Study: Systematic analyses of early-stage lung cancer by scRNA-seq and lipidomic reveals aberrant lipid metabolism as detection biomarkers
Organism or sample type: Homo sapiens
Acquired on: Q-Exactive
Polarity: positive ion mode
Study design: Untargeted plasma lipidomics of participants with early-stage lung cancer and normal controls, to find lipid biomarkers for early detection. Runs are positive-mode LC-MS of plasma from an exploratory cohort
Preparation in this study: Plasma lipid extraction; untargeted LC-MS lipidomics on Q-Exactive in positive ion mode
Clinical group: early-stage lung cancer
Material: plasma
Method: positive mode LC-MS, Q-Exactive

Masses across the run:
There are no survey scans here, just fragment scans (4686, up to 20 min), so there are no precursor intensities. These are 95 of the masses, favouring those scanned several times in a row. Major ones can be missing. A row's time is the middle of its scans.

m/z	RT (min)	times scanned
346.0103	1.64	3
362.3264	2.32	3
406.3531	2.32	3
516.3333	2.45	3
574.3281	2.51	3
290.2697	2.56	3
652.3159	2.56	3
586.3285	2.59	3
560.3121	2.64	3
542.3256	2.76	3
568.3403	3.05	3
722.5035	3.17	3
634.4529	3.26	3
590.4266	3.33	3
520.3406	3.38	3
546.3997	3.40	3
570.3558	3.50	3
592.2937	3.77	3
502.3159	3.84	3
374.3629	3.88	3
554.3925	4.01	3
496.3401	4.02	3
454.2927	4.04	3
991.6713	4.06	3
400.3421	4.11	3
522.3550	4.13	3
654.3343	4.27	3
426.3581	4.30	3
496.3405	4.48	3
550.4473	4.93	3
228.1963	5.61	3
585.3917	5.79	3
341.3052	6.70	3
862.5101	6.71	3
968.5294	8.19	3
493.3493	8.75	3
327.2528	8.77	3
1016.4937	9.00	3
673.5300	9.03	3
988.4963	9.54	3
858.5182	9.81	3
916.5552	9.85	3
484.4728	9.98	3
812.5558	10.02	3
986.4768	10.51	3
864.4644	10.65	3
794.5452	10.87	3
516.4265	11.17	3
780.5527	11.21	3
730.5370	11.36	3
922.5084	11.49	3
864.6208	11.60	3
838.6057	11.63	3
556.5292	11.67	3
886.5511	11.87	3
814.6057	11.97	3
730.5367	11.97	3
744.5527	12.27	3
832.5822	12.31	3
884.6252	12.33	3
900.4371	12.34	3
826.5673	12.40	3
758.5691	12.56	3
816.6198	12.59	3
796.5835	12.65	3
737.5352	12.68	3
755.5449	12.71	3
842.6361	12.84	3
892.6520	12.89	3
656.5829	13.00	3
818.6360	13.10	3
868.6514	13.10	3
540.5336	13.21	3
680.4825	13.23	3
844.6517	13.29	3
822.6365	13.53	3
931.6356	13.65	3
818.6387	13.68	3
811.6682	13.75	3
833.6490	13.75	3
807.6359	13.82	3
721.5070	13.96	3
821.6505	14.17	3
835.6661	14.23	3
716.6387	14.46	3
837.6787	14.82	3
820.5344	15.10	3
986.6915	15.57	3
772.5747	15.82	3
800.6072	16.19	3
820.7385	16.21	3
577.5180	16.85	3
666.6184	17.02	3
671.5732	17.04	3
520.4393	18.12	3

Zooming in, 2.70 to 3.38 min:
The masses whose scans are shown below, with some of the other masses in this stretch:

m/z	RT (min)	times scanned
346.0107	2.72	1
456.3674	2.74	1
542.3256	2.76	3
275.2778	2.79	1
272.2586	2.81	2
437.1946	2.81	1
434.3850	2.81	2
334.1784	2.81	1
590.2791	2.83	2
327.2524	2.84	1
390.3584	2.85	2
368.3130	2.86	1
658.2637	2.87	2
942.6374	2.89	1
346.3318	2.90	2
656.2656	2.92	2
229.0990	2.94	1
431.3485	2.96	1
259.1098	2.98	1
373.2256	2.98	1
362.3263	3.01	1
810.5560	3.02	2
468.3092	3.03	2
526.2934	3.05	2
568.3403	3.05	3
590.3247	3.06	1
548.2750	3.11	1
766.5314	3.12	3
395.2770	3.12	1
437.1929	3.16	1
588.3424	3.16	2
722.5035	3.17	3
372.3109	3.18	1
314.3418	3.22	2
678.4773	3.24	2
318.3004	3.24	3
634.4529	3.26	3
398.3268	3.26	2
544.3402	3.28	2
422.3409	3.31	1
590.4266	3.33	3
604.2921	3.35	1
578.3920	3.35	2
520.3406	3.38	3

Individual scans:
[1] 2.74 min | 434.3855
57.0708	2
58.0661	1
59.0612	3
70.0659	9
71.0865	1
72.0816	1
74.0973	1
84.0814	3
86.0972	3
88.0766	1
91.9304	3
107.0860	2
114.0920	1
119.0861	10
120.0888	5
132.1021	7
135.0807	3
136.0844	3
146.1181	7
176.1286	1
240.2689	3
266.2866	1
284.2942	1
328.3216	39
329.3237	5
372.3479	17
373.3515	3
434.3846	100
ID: Tentative composition C24H52NO5+.
Ranked candidates for C24H51NO5 [M+H]+: CCCCCCCCCCCCCCN(CCOCCO)CCOCCOCCO (in silico) (0.22); other (0.78)
Fragment ions: 70.0659: C4H8N+; 84.0814: C5H10N+; 86.0972: C5H12N+; 119.0861: C9H11+; 132.1021: C6H14NO2+; 135.0807: C9H11O+; 146.1181: C7H16NO2+; 240.2689: C16H34N+; 328.3216: C20H42NO2+; 372.3479: C22H46NO3+ (loss of C2H6O2); 434.3846: C24H52NO5+ precursor

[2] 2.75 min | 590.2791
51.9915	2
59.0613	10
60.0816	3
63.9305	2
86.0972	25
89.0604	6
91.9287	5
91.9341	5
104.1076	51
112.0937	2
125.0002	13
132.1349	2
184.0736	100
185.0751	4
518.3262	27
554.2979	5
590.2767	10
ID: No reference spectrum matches. Tentative formulas, best first: C32H45KN3O3S+, score 0.62. The first would be C32H45N3O3S as [M+K]+. Assuming C32H45KN3O3S+: fragment formulas: 125.0002 C4H6KO2+, 104.1076 C5H14NO+, 86.0972 C5H12N+, 59.0613 C2H7N2+.

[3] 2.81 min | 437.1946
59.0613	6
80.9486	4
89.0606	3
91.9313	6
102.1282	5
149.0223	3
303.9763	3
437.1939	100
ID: Tentative composition C24H30NaO6+. A better scan would help confirm this.

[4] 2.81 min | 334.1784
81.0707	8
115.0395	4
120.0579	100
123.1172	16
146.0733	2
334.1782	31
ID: C16H29ClNO4+; most likely C16H28ClNO4 as [M+H]+. No structure assigned.
Ranked candidates for C16H28ClNO4 [M+H]+: CC1(C)CC(OC(=O)CCCC(=O)O)CC(C)(C)N1CCCl (in silico) (0.14); other (0.86)
Fragment ions: 81.0707: C6H9+; 120.0579: C5H11ClN+; 123.1172: C9H15+; 334.1782: C16H29ClNO4+ precursor

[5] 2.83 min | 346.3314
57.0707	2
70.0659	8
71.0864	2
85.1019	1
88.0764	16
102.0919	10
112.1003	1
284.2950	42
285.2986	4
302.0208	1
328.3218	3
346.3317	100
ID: Tentatively 2-[2-(2-hydroxyethoxy)ethyl-tetradecylamino]ethanol, CCCCCCCCCCCCCCN(CCO)CCOCCO or a related isomer (C20H43NO3, [M+H]+).
Fragment ions: 57.0707: C4H9+; 70.0659: C4H8N+; 71.0864: C5H11+; 88.0764: C4H10NO+; 102.0919: C5H12NO+; 284.2950: C18H38NO+ (loss of C2H6O2); 328.3218: C20H42NO2+ (loss of H2O); 346.3317: C20H44NO3+ precursor

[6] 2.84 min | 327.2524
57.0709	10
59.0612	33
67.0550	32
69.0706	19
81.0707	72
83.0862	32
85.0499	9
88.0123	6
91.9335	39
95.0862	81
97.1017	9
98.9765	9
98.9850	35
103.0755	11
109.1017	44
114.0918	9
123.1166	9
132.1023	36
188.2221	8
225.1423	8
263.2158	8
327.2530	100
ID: C19H35O4+; most likely C19H34O4 as [M+H]+. No structure assigned.
Fragment ions: 57.0709: C4H9+; 67.0550: C5H7+; 69.0706: C5H9+; 81.0707: C6H9+; 83.0862: C6H11+; 95.0862: C7H11+; 97.1017: C7H13+; 103.0755: C5H11O2+; 109.1017: C8H13+; 123.1166: C9H15+; 327.2530: C19H35O4+ precursor

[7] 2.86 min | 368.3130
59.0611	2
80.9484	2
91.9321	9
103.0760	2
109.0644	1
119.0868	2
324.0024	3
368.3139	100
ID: Appears at about the same time as scan 5, and the two masses fit one molecule, C20H43NO3, as [M+H]+ there and [M+Na]+ here. That would make the ion C20H43NNaO3+.

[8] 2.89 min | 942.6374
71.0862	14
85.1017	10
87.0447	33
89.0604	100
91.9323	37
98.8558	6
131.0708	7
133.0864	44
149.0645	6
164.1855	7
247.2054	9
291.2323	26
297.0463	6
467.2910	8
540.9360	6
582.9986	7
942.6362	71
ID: Tentatively CCCCCCCCCc1ccc(OCCOCCOCCOCCOCCOCCOCCOCCOCCOCCOCCOCCOCCOCCOCCOCCO)cc1 or a related isomer (C47H88O17, [M+NH4]+).
Ranked candidates for C47H88O17 [M+NH4]+: CCCCCCCCCc1ccc(OCCOCCOCCOCCOCCOCCOCCOCCOCCOCCOCCOCCOCCOCCOCCOCCO)cc1 (0.37); CCCCCCC(C)(C)c1ccc(OCCOCCOCCOCCOCCOCCOCCOCCOCCOCCOCCOCCOCCOCCOCCOCCO)cc1 (0.07); CCCCCC(C)(CC)c1ccc(OCCOCCOCCOCCOCCOCCOCCOCCOCCOCCOCCOCCOCCOCCOCCOCCO)cc1 (0.06); CCCC(C)(CC(C)C)c1ccc(OCCOCCOCCOCCOCCOCCOCCOCCOCCOCCOCCOCCOCCOCCOCCOCCO)cc1 (0.06); other (0.44)
Fragment ions: 71.0862: C5H11+; 85.1017: C6H13+; 87.0447: C4H7O2+; 89.0604: C4H9O2+; 131.0708: C6H11O3+; 133.0864: C6H13O3+; 247.2054: C17H27O+; 291.2323: C19H31O2+; 297.0463: C9H13O11+; 942.6362: C47H92NO17+ precursor

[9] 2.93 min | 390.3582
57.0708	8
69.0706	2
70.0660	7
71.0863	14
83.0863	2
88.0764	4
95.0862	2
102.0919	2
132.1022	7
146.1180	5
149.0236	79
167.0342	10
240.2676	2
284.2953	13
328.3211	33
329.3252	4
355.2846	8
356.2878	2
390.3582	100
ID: Ion formula C22H48NO4+; adduct and structure open.

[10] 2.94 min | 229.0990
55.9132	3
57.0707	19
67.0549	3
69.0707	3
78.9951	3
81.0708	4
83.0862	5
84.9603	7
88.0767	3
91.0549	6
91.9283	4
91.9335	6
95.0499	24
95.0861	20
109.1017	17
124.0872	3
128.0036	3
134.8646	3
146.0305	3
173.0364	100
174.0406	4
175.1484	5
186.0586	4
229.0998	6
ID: C11H18O3P+; most likely C11H17O3P as [M+H]+. No structure assigned. Likely class: Benzene and substituted derivatives.
Ranked candidates for C11H17O3P [M+H]+: (4-tert-butylphenoxy)-methylphosphinic acid, CC(C)(C)c1ccc(OP(C)(=O)O)cc1 (0.10); [butoxy(methyl)phosphoryl]oxybenzene, CCCCOP(C)(=O)Oc1ccccc1 (0.05); other (0.85)
Fragment ions: 57.0707: C4H9+; 81.0708: C6H9+; 83.0862: C6H11+; 91.0549: C7H7+; 95.0861: C7H11+; 109.1017: C8H13+; 173.0364: C7H10O3P+ (loss of C4H8); 229.0998: C11H18O3P+ precursor

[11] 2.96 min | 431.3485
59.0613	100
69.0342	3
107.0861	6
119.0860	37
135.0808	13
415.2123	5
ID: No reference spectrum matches. Tentative formulas, best first: C23H47N2O5+, score 0.78. The first would be C23H46N2O5 as [M+H]+. Assuming C23H47N2O5+: peaks explained: 135.0808 C9H11O+, 119.0860 C9H11+, 107.0861 C8H11+, 59.0613 C2H7N2+.

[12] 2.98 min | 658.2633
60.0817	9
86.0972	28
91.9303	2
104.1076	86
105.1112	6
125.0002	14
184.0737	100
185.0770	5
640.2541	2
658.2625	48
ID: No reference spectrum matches. No formula scored well. Fragments with one fitting formula: 104.1076 C5H14NO+, 86.0972 C5H12N+, 60.0817 C3H10N+. Possible markers: 104.1076 (choline).

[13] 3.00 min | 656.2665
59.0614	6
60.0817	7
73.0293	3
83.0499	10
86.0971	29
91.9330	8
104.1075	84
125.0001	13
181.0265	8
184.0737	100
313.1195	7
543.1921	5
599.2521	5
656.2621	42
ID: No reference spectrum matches. No formula scored well. Fragments with one fitting formula: 104.1075 C5H14NO+, 86.0971 C5H12N+, 60.0817 C3H10N+, 59.0614 C2H7N2+. Possible markers: 104.1075 (choline).

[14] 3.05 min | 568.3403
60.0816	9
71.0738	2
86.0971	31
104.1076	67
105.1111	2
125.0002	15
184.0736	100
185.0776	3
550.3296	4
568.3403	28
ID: lysophosphatidylcholine; LPC 22:6; C30H50NO7P; [M+H]+.
Fragment ions: 60.0816: C3H10N+; 86.0971: C5H12N+; 104.1076: C5H14NO+; 125.0002: C2H6O4P+; 184.0736: C5H15NO4P+; 550.3296: C30H49NO6P+ (loss of H2O); 568.3403: C30H51NO7P+ precursor

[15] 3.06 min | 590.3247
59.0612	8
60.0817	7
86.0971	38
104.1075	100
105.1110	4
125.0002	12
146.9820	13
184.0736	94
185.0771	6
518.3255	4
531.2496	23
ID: Comes out with scan 14, and the two masses fit one molecule, C30H50NO7P, as [M+H]+ there and [M+Na]+ here. So this ion is probably C30H50NNaO7P+.
Fragment ions: 60.0817: C3H10N+; 86.0971: C5H12N+; 104.1075: C5H14NO+; 146.9820: C2H5NaO4P+; 531.2496: C27H41NaO7P+ (loss of C3H9N)

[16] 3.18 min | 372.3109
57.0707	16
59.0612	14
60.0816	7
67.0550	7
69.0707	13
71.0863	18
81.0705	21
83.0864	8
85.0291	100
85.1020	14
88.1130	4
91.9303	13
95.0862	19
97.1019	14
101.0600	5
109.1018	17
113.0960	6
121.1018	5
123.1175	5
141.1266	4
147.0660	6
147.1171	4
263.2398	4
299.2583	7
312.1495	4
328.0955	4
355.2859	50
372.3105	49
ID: Ion formula C21H42NO4+; adduct and structure open.
Fragment ions: 57.0707: C4H9+; 60.0816: C3H10N+; 67.0550: C5H7+; 69.0707: C5H9+; 71.0863: C5H11+; 81.0705: C6H9+; 83.0864: C6H11+; 85.0291: C4H5O2+; 85.1020: C6H13+; 95.0862: C7H11+; 97.1019: C7H13+; 101.0600: C5H9O2+; 109.1018: C8H13+; 113.0960: C7H13O+; 121.1018: C9H13+; 123.1175: C9H15+; 147.0660: C6H11O4+; 147.1171: C11H15+; 299.2583: C18H35O3+ (loss of C3H7NO); 355.2859: C21H39O4+ (loss of NH3); 372.3105: C21H42NO4+ precursor

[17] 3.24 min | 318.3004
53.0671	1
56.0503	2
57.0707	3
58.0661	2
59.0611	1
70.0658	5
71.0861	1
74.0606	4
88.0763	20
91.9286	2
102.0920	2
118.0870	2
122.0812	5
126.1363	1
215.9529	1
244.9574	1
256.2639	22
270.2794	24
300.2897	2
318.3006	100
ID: Ion formula C18H40NO3+; adduct and structure open.
Ranked candidates for C18H39NO3 [M+H]+: N,N-bis(2-hydroxyethyl)tetradecan-1-amine oxide, CCCCCCCCCCCCCC[N+]([O-])(CCO)CCO (0.25); other (0.75)
Fragment ions: 56.0503: C3H6N+; 57.0707: C4H9+; 58.0661: C3H8N+; 70.0658: C4H8N+; 71.0861: C5H11+; 74.0606: C3H8NO+; 88.0763: C4H10NO+; 102.0920: C5H12NO+; 118.0870: C5H12NO2+; 122.0812: C4H12NO3+; 256.2639: C16H34NO+ (loss of C2H6O2); 270.2794: C17H36NO+ (loss of CH4O2); 300.2897: C18H38NO2+ (loss of H2O); 318.3006: C18H40NO3+ precursor

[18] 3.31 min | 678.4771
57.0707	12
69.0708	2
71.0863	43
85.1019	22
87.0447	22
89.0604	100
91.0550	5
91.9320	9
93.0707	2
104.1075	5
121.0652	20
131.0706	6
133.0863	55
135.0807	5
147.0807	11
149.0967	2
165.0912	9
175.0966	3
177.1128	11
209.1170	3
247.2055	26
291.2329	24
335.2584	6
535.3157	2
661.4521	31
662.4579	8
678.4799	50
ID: Ion formula C35H68NO11+; adduct and structure open. Likely class: Phenol ethers.
Fragment ions: 57.0707: C4H9+; 71.0863: C5H11+; 85.1019: C6H13+; 87.0447: C4H7O2+; 89.0604: C4H9O2+; 91.0550: C7H7+; 121.0652: C8H9O+; 131.0706: C6H11O3+; 133.0863: C6H13O3+; 135.0807: C9H11O+; 147.0807: C10H11O+; 165.0912: C10H13O2+; 177.1128: C8H17O4+; 247.2055: C17H27O+; 291.2329: C19H31O2+; 335.2584: C21H35O3+; 661.4521: C35H65O11+ (loss of NH3); 678.4799: C35H68NO11+ precursor

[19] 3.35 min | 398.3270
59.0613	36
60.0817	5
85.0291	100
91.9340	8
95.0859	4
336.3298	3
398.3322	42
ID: Ion formula C23H44NO4+; adduct and structure open.
Fragment ions: 60.0817: C3H10N+; 85.0291: C4H5O2+; 398.3322: C23H44NO4+ precursor

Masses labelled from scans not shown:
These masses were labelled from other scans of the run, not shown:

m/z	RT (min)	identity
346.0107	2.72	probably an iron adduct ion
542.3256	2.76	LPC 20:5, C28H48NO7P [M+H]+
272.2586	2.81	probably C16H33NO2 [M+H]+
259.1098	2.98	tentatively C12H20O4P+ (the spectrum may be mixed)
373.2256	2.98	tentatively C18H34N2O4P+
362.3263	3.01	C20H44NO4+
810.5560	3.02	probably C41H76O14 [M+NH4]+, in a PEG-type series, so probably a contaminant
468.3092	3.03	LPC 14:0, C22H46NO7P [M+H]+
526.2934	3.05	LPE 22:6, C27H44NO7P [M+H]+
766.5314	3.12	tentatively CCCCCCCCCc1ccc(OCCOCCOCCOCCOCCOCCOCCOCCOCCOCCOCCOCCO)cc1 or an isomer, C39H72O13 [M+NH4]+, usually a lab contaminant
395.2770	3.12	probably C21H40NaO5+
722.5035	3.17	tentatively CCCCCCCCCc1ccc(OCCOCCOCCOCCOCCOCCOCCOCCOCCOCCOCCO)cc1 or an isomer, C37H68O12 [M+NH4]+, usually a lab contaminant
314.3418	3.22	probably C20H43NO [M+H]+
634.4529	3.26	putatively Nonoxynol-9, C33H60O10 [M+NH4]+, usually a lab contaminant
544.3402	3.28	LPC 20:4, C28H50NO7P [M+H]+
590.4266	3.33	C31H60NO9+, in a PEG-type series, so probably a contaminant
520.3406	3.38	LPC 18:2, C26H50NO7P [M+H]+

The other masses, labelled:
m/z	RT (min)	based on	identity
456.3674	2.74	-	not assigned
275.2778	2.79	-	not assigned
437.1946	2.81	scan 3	tentatively C24H30NaO6+
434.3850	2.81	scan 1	tentatively C24H52NO5+, in a PEG-type series, so probably a contaminant
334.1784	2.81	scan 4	probably C16H28ClNO4 [M+H]+
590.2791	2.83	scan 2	not assigned
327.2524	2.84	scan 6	probably C19H34O4 [M+H]+
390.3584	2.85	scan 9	probably C22H48NO4+, in a PEG-type series, so probably a contaminant
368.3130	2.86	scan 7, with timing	probably [M+Na]+ of the molecule that gives 346.3318 (C20H43NO3), usually a lab contaminant
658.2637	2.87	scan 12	not assigned
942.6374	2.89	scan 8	tentatively CCCCCCCCCc1ccc(OCCOCCOCCOCCOCCOCCOCCOCCOCCOCCOCCOCCOCCOCCOCCOCCO)cc1 or an isomer, C47H88O17 [M+NH4]+, usually a lab contaminant
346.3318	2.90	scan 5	tentatively 2-[2-(2-hydroxyethoxy)ethyl-tetradecylamino]ethanol or an isomer, C20H43NO3 [M+H]+, usually a lab contaminant
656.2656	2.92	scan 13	not assigned
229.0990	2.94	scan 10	probably C11H17O3P [M+H]+
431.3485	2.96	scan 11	not assigned
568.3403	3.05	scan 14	LPC 22:6, C30H50NO7P [M+H]+
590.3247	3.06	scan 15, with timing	probably [M+Na]+ of the molecule that gives 568.3403 (LPC 22:6)
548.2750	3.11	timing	probably [M+Na]+ of the molecule that gives 526.2934 (LPE 22:6)
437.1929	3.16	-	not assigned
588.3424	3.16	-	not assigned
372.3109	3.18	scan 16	C21H42NO4+
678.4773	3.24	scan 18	C35H68NO11+, in a PEG-type series, so probably a contaminant
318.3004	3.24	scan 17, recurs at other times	C18H40NO3+ (perhaps background, or a peak's tail)
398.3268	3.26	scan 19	C23H44NO4+
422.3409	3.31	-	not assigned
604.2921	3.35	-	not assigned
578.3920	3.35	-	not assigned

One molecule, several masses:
- At 2.90 min, 2 masses probably come from one molecule, tentatively 2-[2-(2-hydroxyethoxy)ethyl-tetradecylamino]ethanol or an isomer (C20H43NO3), usually a lab contaminant: 346.3318 [M+H]+ and 368.3130 [M+Na]+.
- At 3.05 min, 2 masses probably come from one molecule, LPE 22:6 (C27H44NO7P): 526.2934 [M+H]+ and 548.2750 [M+Na]+.
- At 3.05 min, 2 masses probably come from one molecule, LPC 22:6 (C30H50NO7P): 568.3403 [M+H]+ and 590.3247 [M+Na]+.